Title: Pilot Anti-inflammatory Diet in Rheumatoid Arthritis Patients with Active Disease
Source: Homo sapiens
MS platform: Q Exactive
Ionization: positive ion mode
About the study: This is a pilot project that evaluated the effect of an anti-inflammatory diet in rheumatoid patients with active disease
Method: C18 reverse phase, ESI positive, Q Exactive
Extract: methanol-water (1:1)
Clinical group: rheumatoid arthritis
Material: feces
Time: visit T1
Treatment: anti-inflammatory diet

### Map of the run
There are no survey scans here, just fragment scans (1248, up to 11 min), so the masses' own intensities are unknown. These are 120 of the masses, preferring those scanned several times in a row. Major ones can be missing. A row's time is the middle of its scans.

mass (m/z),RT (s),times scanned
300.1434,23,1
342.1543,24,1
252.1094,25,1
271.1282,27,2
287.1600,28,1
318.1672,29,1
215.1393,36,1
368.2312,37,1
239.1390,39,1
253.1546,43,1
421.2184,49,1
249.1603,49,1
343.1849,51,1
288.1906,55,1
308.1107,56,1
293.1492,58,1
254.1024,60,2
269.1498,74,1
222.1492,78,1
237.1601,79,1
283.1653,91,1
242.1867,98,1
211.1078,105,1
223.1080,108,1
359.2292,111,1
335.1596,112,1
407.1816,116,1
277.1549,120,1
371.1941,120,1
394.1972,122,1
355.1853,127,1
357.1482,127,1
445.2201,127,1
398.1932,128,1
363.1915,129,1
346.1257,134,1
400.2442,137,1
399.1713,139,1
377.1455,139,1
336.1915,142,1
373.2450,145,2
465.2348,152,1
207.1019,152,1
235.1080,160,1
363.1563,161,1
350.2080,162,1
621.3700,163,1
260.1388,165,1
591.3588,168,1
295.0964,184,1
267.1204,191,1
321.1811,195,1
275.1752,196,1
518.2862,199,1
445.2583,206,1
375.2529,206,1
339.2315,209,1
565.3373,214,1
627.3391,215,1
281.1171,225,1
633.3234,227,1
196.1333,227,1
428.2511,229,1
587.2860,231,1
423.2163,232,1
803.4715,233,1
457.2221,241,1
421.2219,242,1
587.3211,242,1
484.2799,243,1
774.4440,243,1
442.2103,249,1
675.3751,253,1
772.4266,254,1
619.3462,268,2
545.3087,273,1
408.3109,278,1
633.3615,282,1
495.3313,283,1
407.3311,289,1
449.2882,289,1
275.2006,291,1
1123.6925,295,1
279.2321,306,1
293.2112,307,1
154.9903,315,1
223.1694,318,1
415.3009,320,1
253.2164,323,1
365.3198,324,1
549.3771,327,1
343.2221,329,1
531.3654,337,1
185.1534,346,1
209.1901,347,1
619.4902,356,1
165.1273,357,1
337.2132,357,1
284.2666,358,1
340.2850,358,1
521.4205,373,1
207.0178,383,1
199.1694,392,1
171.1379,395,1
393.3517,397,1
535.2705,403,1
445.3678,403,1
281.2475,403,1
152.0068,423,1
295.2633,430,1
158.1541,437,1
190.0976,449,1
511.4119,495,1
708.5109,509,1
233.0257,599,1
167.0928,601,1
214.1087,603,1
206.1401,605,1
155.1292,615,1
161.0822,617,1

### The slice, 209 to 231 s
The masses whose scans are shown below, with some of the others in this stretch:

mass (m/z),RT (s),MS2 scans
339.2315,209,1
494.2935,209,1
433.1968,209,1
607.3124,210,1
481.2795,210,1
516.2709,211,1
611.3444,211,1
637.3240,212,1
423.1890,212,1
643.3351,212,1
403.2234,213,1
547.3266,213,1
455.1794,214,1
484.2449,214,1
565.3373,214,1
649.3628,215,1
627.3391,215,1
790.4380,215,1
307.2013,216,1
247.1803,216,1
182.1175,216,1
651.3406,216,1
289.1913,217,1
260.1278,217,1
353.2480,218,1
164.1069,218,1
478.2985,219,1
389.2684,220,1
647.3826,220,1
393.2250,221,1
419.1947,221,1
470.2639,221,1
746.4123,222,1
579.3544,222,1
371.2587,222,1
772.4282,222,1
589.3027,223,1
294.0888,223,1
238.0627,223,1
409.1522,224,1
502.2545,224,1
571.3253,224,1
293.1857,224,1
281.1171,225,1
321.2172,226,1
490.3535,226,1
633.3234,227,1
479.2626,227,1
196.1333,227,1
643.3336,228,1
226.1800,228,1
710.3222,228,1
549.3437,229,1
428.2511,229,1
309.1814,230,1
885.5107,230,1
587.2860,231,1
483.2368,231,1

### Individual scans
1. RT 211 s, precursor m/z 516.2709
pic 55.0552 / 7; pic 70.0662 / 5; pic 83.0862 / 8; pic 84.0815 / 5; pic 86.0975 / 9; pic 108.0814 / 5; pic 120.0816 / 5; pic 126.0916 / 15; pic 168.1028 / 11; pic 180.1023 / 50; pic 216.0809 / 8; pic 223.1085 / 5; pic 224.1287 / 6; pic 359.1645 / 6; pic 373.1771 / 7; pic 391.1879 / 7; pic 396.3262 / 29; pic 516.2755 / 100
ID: By mass alone: 168.1028 C9H14NO2+, 126.0916 C7H12NO+, 120.0816 C8H10N+, 108.0814 C7H10N+, 84.0815 C5H10N+, 83.0862 C6H11+.

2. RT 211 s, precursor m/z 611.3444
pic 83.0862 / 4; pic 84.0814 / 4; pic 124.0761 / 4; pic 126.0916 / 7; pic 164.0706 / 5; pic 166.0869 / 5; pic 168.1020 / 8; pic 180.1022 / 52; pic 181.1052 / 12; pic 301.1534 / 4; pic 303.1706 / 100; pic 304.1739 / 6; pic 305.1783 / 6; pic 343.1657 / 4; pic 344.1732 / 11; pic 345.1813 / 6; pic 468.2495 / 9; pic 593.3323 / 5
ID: Ion C33H47N4O7+, likely [M+H]+ of C33H46N4O7; structure open. Confidence 0.85.
Fragment ions: 83.0862 C6H11+; 126.0916 C7H12NO+; 164.0706 C9H10NO2+; 166.0869 C9H12NO2+; 168.1020 C9H14NO2+; 180.1022 C10H14NO2+; 303.1706 C17H23N2O3+; 344.1732 C19H24N2O4+•; 345.1813 C19H25N2O4+; 468.2495 C26H34N3O5+ loss of C7H13NO2

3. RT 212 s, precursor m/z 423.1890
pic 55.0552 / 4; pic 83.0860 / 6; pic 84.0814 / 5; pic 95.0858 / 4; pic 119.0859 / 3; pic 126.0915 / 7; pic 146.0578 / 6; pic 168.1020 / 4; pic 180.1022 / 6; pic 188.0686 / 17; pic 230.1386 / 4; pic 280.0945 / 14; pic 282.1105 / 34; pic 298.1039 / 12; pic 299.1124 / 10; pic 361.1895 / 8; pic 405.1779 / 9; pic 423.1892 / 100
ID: By mass alone: 126.0915 C7H12NO+, 119.0859 C9H11+, 95.0858 C7H11+, 84.0814 C5H10N+, 83.0860 C6H11+.

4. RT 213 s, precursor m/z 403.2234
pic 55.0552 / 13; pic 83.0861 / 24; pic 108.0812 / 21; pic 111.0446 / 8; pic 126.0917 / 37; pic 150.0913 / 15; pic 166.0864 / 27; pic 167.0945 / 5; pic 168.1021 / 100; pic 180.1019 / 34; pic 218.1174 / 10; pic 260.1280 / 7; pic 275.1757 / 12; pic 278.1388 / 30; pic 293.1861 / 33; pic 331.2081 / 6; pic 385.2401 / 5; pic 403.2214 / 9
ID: By mass alone: 126.0917 C7H12NO+, 111.0446 C6H7O2+, 108.0812 C7H10N+, 83.0861 C6H11+. Tentative formulas, best first: C22H31N2O5+ 0.38.

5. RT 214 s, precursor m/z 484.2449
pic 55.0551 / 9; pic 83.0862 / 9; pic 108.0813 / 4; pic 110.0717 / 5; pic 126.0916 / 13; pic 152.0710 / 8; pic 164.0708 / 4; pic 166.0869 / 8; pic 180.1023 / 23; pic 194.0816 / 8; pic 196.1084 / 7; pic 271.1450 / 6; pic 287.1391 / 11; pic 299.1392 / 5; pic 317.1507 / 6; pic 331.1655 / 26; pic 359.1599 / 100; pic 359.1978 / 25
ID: Composition C26H34N3O6+; not identified further.

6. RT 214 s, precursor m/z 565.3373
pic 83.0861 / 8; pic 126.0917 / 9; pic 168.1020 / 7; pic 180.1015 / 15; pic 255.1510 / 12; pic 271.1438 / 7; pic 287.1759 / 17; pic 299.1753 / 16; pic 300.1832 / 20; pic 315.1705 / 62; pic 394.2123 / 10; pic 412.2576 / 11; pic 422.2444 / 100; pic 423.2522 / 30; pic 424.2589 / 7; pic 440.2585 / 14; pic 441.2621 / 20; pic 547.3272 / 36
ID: Losses from the precursor: H2O to 547.3272. By mass alone: 126.0917 C7H12NO+, 83.0861 C6H11+.

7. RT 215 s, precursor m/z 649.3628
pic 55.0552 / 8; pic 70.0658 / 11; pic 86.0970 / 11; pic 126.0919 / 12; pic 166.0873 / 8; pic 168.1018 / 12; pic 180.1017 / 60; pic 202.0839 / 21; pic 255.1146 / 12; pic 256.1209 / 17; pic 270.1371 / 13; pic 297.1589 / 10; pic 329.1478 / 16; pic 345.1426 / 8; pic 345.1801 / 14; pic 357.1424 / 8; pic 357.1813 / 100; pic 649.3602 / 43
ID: By mass alone: 166.0873 C9H12NO2+, 126.0919 C7H12NO+, 86.0970 C5H12N+, 70.0658 C4H8N+.

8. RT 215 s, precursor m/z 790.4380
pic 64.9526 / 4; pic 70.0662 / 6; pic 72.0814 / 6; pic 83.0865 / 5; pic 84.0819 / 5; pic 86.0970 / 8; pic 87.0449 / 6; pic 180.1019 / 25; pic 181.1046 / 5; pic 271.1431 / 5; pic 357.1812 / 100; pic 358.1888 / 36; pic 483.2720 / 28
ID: By mass alone: 87.0449 C4H7O2+, 86.0970 C5H12N+, 72.0814 C4H10N+.

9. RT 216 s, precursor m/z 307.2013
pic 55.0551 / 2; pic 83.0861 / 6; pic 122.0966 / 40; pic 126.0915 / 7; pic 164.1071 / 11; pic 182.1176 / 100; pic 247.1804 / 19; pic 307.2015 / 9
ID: Tentative composition C17H27N2O3+. Confidence 0.51.
Fragment ions: 83.0861 C6H11+; 122.0966 C8H12N+ loss of C9H15NO3; 126.0915 C7H12NO+ loss of C10H15NO2; 164.1071 C10H14NO+ loss of C7H13NO2; 182.1176 C10H16NO2+ loss of C7H11NO; 247.1804 C15H23N2O+ loss of C2H4O2; 307.2015 C17H27N2O3+ (precursor)

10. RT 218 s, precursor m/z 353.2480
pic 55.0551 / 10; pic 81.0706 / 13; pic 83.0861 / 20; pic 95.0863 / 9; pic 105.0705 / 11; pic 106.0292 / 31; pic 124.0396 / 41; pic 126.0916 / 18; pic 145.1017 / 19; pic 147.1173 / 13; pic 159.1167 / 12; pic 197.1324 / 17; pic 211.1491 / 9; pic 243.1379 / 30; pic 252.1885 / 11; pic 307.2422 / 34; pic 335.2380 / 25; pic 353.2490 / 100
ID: Ion C24H33O2+, likely [M+H-2H2O]+ of C24H36O4; structure open. Confidence 0.82.
Fragment ions: 55.0551 C4H7+; 81.0706 C6H9+; 83.0861 C6H11+; 95.0863 C7H11+; 105.0705 C8H9+; 145.1017 C11H13+; 147.1173 C11H15+; 159.1167 C12H15+ loss of C12H18O2; 197.1324 C15H17+ loss of C9H16O2; 211.1491 C16H19+ loss of C8H14O2; 243.1379 C16H19O2+ loss of C8H14; 252.1885 C19H24+•; 307.2422 C23H31+ loss of CH2O2; 335.2380 C24H31O+ loss of H2O; 353.2490 C24H33O2+ (precursor)
Possible structures for C24H36O4 [M+H-2H2O]+ (probability): 17% 9(11),(5beta)-Cholenic acid-3alpha-ol-12-one, CC(CCC(=O)O)C1CCC2C3CCC4CC(O)CCC4(C)C3=CC(=O)C12C; 83% not listed

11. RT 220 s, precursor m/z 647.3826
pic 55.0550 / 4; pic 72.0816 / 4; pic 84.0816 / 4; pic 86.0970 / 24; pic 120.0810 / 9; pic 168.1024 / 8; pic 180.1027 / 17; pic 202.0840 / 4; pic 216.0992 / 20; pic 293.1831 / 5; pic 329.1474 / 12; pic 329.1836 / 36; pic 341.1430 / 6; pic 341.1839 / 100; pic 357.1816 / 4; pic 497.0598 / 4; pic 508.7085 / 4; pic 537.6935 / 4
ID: By mass alone: 120.0810 C8H10N+, 86.0970 C5H12N+. Tentative formulas, best first: C35H56N2O7P+ 0.11.

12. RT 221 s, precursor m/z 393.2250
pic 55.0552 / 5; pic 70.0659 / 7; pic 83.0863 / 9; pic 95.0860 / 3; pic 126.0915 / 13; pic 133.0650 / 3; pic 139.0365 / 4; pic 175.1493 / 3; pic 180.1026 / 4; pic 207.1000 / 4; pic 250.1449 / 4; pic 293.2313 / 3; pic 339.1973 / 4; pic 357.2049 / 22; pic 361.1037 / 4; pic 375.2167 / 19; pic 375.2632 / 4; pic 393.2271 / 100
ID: Losses from the precursor: H2O to 375.2167, 2 H2O to 357.2049. By mass alone: 126.0915 C7H12NO+, 95.0860 C7H11+, 83.0863 C6H11+, 70.0659 C4H8N+.

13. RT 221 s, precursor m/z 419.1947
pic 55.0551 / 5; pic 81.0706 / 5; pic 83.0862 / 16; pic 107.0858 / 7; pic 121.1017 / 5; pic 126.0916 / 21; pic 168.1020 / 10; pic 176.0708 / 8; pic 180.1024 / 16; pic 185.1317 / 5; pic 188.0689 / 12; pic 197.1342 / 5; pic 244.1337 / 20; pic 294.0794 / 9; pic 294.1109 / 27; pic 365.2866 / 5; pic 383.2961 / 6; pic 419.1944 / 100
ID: By mass alone: 126.0916 C7H12NO+, 121.1017 C9H13+, 107.0858 C8H11+, 83.0862 C6H11+, 81.0706 C6H9+.

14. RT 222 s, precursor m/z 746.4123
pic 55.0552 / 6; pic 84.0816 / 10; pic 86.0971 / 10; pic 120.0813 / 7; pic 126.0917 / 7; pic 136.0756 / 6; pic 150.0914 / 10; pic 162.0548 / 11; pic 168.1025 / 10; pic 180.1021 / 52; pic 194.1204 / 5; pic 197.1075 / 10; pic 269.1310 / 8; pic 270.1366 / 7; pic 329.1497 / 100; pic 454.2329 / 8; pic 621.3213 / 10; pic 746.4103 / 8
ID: By mass alone: 126.0917 C7H12NO+, 120.0813 C8H10N+, 86.0971 C5H12N+, 84.0816 C5H10N+.

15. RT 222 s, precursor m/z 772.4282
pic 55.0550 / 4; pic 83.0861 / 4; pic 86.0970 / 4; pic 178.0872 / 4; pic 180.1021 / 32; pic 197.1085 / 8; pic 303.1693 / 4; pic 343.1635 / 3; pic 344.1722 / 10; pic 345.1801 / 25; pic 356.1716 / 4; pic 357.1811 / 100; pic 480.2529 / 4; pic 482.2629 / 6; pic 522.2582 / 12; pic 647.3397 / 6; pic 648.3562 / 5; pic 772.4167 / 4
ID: Tentative composition C43H58N5O8+. Confidence 0.50.
Fragment ions: 83.0861 C6H11+; 86.0970 C5H12N+; 180.1021 C10H14NO2+; 197.1085 C13H13N2+; 482.2629 C22H36N5O7+; 522.2582 C24H36N5O8+; 648.3562 C38H50NO8+ loss of C5H8N4

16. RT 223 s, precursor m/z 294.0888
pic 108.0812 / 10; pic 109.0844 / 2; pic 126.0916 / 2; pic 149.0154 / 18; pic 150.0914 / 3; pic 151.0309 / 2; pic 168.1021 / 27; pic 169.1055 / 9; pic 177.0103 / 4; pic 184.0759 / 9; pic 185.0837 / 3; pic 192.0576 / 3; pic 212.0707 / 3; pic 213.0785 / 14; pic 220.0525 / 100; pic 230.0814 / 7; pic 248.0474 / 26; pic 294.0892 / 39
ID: Ion C15H17ClNO3+, likely [M+H]+ of C15H16ClNO3; structure open. Confidence 0.84.
Fragment ions: 108.0812 C7H10N+ loss of C8H7ClO3; 149.0154 C9H6Cl+ loss of C6H11NO3; 168.1021 C9H14NO2+ loss of C6H3ClO; 177.0103 C10H6ClO+ loss of C5H11NO2; 184.0759 C12H10NO+ loss of C3H7ClO2; 213.0785 C13H11NO2+•; 220.0525 C12H11ClNO+ loss of C3H6O2; 230.0814 C13H12NO3+ loss of C2H5Cl; 248.0474 C13H11ClNO2+ loss of C2H6O; 294.0892 C15H17ClNO3+ (precursor)

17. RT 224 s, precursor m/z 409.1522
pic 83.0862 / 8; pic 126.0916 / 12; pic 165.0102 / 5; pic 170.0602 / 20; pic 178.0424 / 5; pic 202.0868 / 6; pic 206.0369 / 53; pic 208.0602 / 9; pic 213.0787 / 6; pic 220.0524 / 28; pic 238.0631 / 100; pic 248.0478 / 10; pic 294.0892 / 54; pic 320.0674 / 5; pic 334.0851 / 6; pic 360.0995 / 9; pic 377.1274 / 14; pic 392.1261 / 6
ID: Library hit: amlodipine; C20H25ClN2O5; [M+H]+; CCOC(=O)C1=C(COCCN)NC(C)=C(C(=O)OC)C1c1ccccc1Cl. Regioisomers cannot be ruled out by MS2.
Fragment ions: 165.0102 C9H6ClO+; 170.0602 C11H8NO+; 178.0424 C10H9ClN+; 202.0868 C12H12NO2+; 206.0369 C11H9ClNO+; 208.0602 C10H10NO4+; 213.0787 C10H14ClN2O+ loss of C10H12O4; 220.0524 C12H11ClNO+ loss of C8H15NO4; 238.0631 C12H13ClNO2+ loss of C8H13NO3; 248.0478 C13H11ClNO2+ loss of C7H15NO3; 294.0892 C15H17ClNO3+ loss of C5H9NO2; 334.0851 C17H17ClNO4+ (piece *C1=C(C(=O)OCC)C(c2ccccc2Cl)C(C(=O)OC)=C(C)N1); 377.1274 C19H22ClN2O4+ loss of CH4O; 392.1261 C20H23ClNO5+ loss of NH3

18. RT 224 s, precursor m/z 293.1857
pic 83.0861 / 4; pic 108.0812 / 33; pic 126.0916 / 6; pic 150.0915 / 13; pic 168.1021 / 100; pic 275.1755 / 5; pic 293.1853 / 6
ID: Composition C16H25N2O3+; not identified further. Confidence 0.98.
Fragment ions: 108.0812 C7H10N+ loss of C9H15NO3; 126.0916 C7H12NO+ loss of C9H13NO2; 150.0915 C9H12NO+ loss of C7H13NO2; 168.1021 C9H14NO2+ loss of C7H11NO; 275.1755 C16H23N2O2+ loss of H2O; 293.1853 C16H25N2O3+ (precursor)

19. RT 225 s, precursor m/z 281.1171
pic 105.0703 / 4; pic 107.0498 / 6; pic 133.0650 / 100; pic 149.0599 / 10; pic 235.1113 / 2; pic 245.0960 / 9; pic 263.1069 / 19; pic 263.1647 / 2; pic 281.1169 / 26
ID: Composition C18H17O3+; not identified further. Confidence 0.98.
Fragment ions: 107.0498 C7H7O+ loss of C11H10O2; 133.0650 C9H9O+ loss of C9H8O2; 149.0599 C9H9O2+ loss of C9H8O; 245.0960 C18H13O+ loss of 2 H2O; 263.1069 C18H15O2+ loss of H2O; 281.1169 C18H17O3+ (precursor)

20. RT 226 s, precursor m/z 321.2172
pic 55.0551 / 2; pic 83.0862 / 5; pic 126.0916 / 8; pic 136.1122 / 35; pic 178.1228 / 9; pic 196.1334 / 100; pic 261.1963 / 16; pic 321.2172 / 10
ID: Tentative composition C18H29N2O3+. Confidence 0.81.
Fragment ions: 83.0862 C6H11+; 126.0916 C7H12NO+ loss of C11H17NO2; 136.1122 C9H14N+ loss of C9H15NO3; 178.1228 C11H16NO+ loss of C7H13NO2; 196.1334 C11H18NO2+ loss of C7H11NO; 261.1963 C16H25N2O+ loss of C2H4O2; 321.2172 C18H29N2O3+ (precursor)

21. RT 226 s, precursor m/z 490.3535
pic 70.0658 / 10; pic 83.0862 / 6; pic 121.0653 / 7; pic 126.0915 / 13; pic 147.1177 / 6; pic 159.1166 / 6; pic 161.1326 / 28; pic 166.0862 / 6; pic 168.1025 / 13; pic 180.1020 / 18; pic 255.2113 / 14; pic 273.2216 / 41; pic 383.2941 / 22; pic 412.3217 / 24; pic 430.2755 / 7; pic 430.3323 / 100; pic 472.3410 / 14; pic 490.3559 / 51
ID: Composition C29H48NO5+; not identified further. Confidence 0.99. Likely class: Steroids and steroid derivatives.
Fragment ions: 70.0658 C4H8N+; 83.0862 C6H11+; 121.0653 C8H9O+; 126.0915 C7H12NO+; 147.1177 C11H15+; 159.1166 C12H15+; 161.1326 C12H17+; 166.0862 C9H12NO2+; 168.1025 C9H14NO2+; 180.1020 C10H14NO2+; 255.2113 C19H27+; 273.2216 C19H29O+; 412.3217 C27H42NO2+ loss of C2H6O3; 430.3323 C27H44NO3+ loss of C2H4O2; 490.3559 C29H48NO5+ (precursor)

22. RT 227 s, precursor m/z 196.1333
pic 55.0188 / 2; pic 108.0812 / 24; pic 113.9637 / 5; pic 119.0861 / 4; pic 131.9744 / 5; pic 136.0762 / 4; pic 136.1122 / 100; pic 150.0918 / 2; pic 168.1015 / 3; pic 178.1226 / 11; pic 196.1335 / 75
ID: Composition C11H18NO2+; not identified further. Confidence 0.99.
Fragment ions: 108.0812 C7H10N+ loss of C4H8O2; 119.0861 C9H11+ loss of C2H7NO2; 136.1122 C9H14N+ loss of C2H4O2; 178.1226 C11H16NO+ loss of H2O; 196.1335 C11H18NO2+ (precursor)

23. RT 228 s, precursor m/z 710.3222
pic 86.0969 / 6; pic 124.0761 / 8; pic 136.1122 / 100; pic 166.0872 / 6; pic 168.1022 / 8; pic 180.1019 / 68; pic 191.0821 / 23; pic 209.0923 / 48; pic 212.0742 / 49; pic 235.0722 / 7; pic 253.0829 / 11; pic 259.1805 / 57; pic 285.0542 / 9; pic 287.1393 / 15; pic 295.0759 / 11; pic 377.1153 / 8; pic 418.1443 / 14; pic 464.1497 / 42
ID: By mass alone: 166.0872 C9H12NO2+, 136.1122 C9H14N+, 124.0761 C7H10NO+, 86.0969 C5H12N+. Tentative formulas, best first: C44H44N3O6+ 0.09.

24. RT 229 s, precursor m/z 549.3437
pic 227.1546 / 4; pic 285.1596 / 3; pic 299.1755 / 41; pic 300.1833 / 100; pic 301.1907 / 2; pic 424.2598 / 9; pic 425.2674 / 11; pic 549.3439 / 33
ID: Tentative composition C32H45N4O4+. This scan alone may not settle the call. Confidence 0.78.
Fragment ions: 299.1755 C18H23N2O2+; 300.1833 C18H24N2O2+•; 424.2598 C25H34N3O3+ loss of C7H11NO; 425.2674 C25H35N3O3+•; 549.3439 C32H45N4O4+ (precursor)

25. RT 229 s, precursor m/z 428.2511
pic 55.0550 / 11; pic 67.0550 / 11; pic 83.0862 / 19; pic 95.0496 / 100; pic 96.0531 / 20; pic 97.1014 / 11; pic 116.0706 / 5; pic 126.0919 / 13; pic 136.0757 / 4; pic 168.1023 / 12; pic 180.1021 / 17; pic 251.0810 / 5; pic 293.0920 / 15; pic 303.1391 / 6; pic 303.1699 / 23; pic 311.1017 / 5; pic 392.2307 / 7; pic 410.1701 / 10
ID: By mass alone: 126.0919 C7H12NO+, 97.1014 C7H13+, 95.0496 C6H7O+, 83.0862 C6H11+, 67.0550 C5H7+.

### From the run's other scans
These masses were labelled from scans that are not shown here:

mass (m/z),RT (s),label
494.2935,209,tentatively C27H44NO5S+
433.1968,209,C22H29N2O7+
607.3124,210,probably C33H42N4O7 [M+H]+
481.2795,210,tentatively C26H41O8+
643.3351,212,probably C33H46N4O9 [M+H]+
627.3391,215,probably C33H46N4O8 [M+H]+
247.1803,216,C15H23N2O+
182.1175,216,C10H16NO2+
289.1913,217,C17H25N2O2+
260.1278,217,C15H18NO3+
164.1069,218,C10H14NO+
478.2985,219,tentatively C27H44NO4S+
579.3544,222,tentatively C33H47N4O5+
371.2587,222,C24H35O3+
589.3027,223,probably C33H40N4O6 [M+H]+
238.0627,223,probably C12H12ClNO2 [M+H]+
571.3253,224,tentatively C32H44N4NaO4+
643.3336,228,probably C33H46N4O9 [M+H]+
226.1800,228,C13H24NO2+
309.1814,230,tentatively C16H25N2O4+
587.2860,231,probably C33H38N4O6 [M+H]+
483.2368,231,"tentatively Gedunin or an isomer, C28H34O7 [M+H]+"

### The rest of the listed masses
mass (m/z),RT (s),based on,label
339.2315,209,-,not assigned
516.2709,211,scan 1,not assigned
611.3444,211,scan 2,probably C33H46N4O7 [M+H]+
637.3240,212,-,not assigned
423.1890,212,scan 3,not assigned
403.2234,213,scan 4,not assigned
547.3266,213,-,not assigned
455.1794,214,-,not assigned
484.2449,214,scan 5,probably C26H34N3O6+
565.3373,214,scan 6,not assigned
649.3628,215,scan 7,not assigned
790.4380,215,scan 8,not assigned
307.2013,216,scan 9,tentatively C17H27N2O3+
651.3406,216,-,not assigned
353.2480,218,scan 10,probably C24H36O4 [M+H-2H2O]+
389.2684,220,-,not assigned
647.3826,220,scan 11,not assigned
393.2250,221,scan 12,not assigned
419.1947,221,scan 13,not assigned
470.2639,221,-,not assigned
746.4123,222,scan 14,not assigned
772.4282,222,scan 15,tentatively C43H58N5O8+
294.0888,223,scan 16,probably C15H16ClNO3 [M+H]+
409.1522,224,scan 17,"putatively amlodipine, C20H25ClN2O5 [M+H]+"
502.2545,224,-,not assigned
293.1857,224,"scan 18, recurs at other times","C16H25N2O3+ (perhaps background, or a peak's tail)"
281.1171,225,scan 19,C18H17O3+
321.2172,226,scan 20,tentatively C18H29N2O3+
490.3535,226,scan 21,C29H48NO5+
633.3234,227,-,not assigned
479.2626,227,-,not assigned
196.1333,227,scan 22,C11H18NO2+
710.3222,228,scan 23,not assigned
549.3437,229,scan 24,tentatively C32H45N4O4+
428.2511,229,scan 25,not assigned
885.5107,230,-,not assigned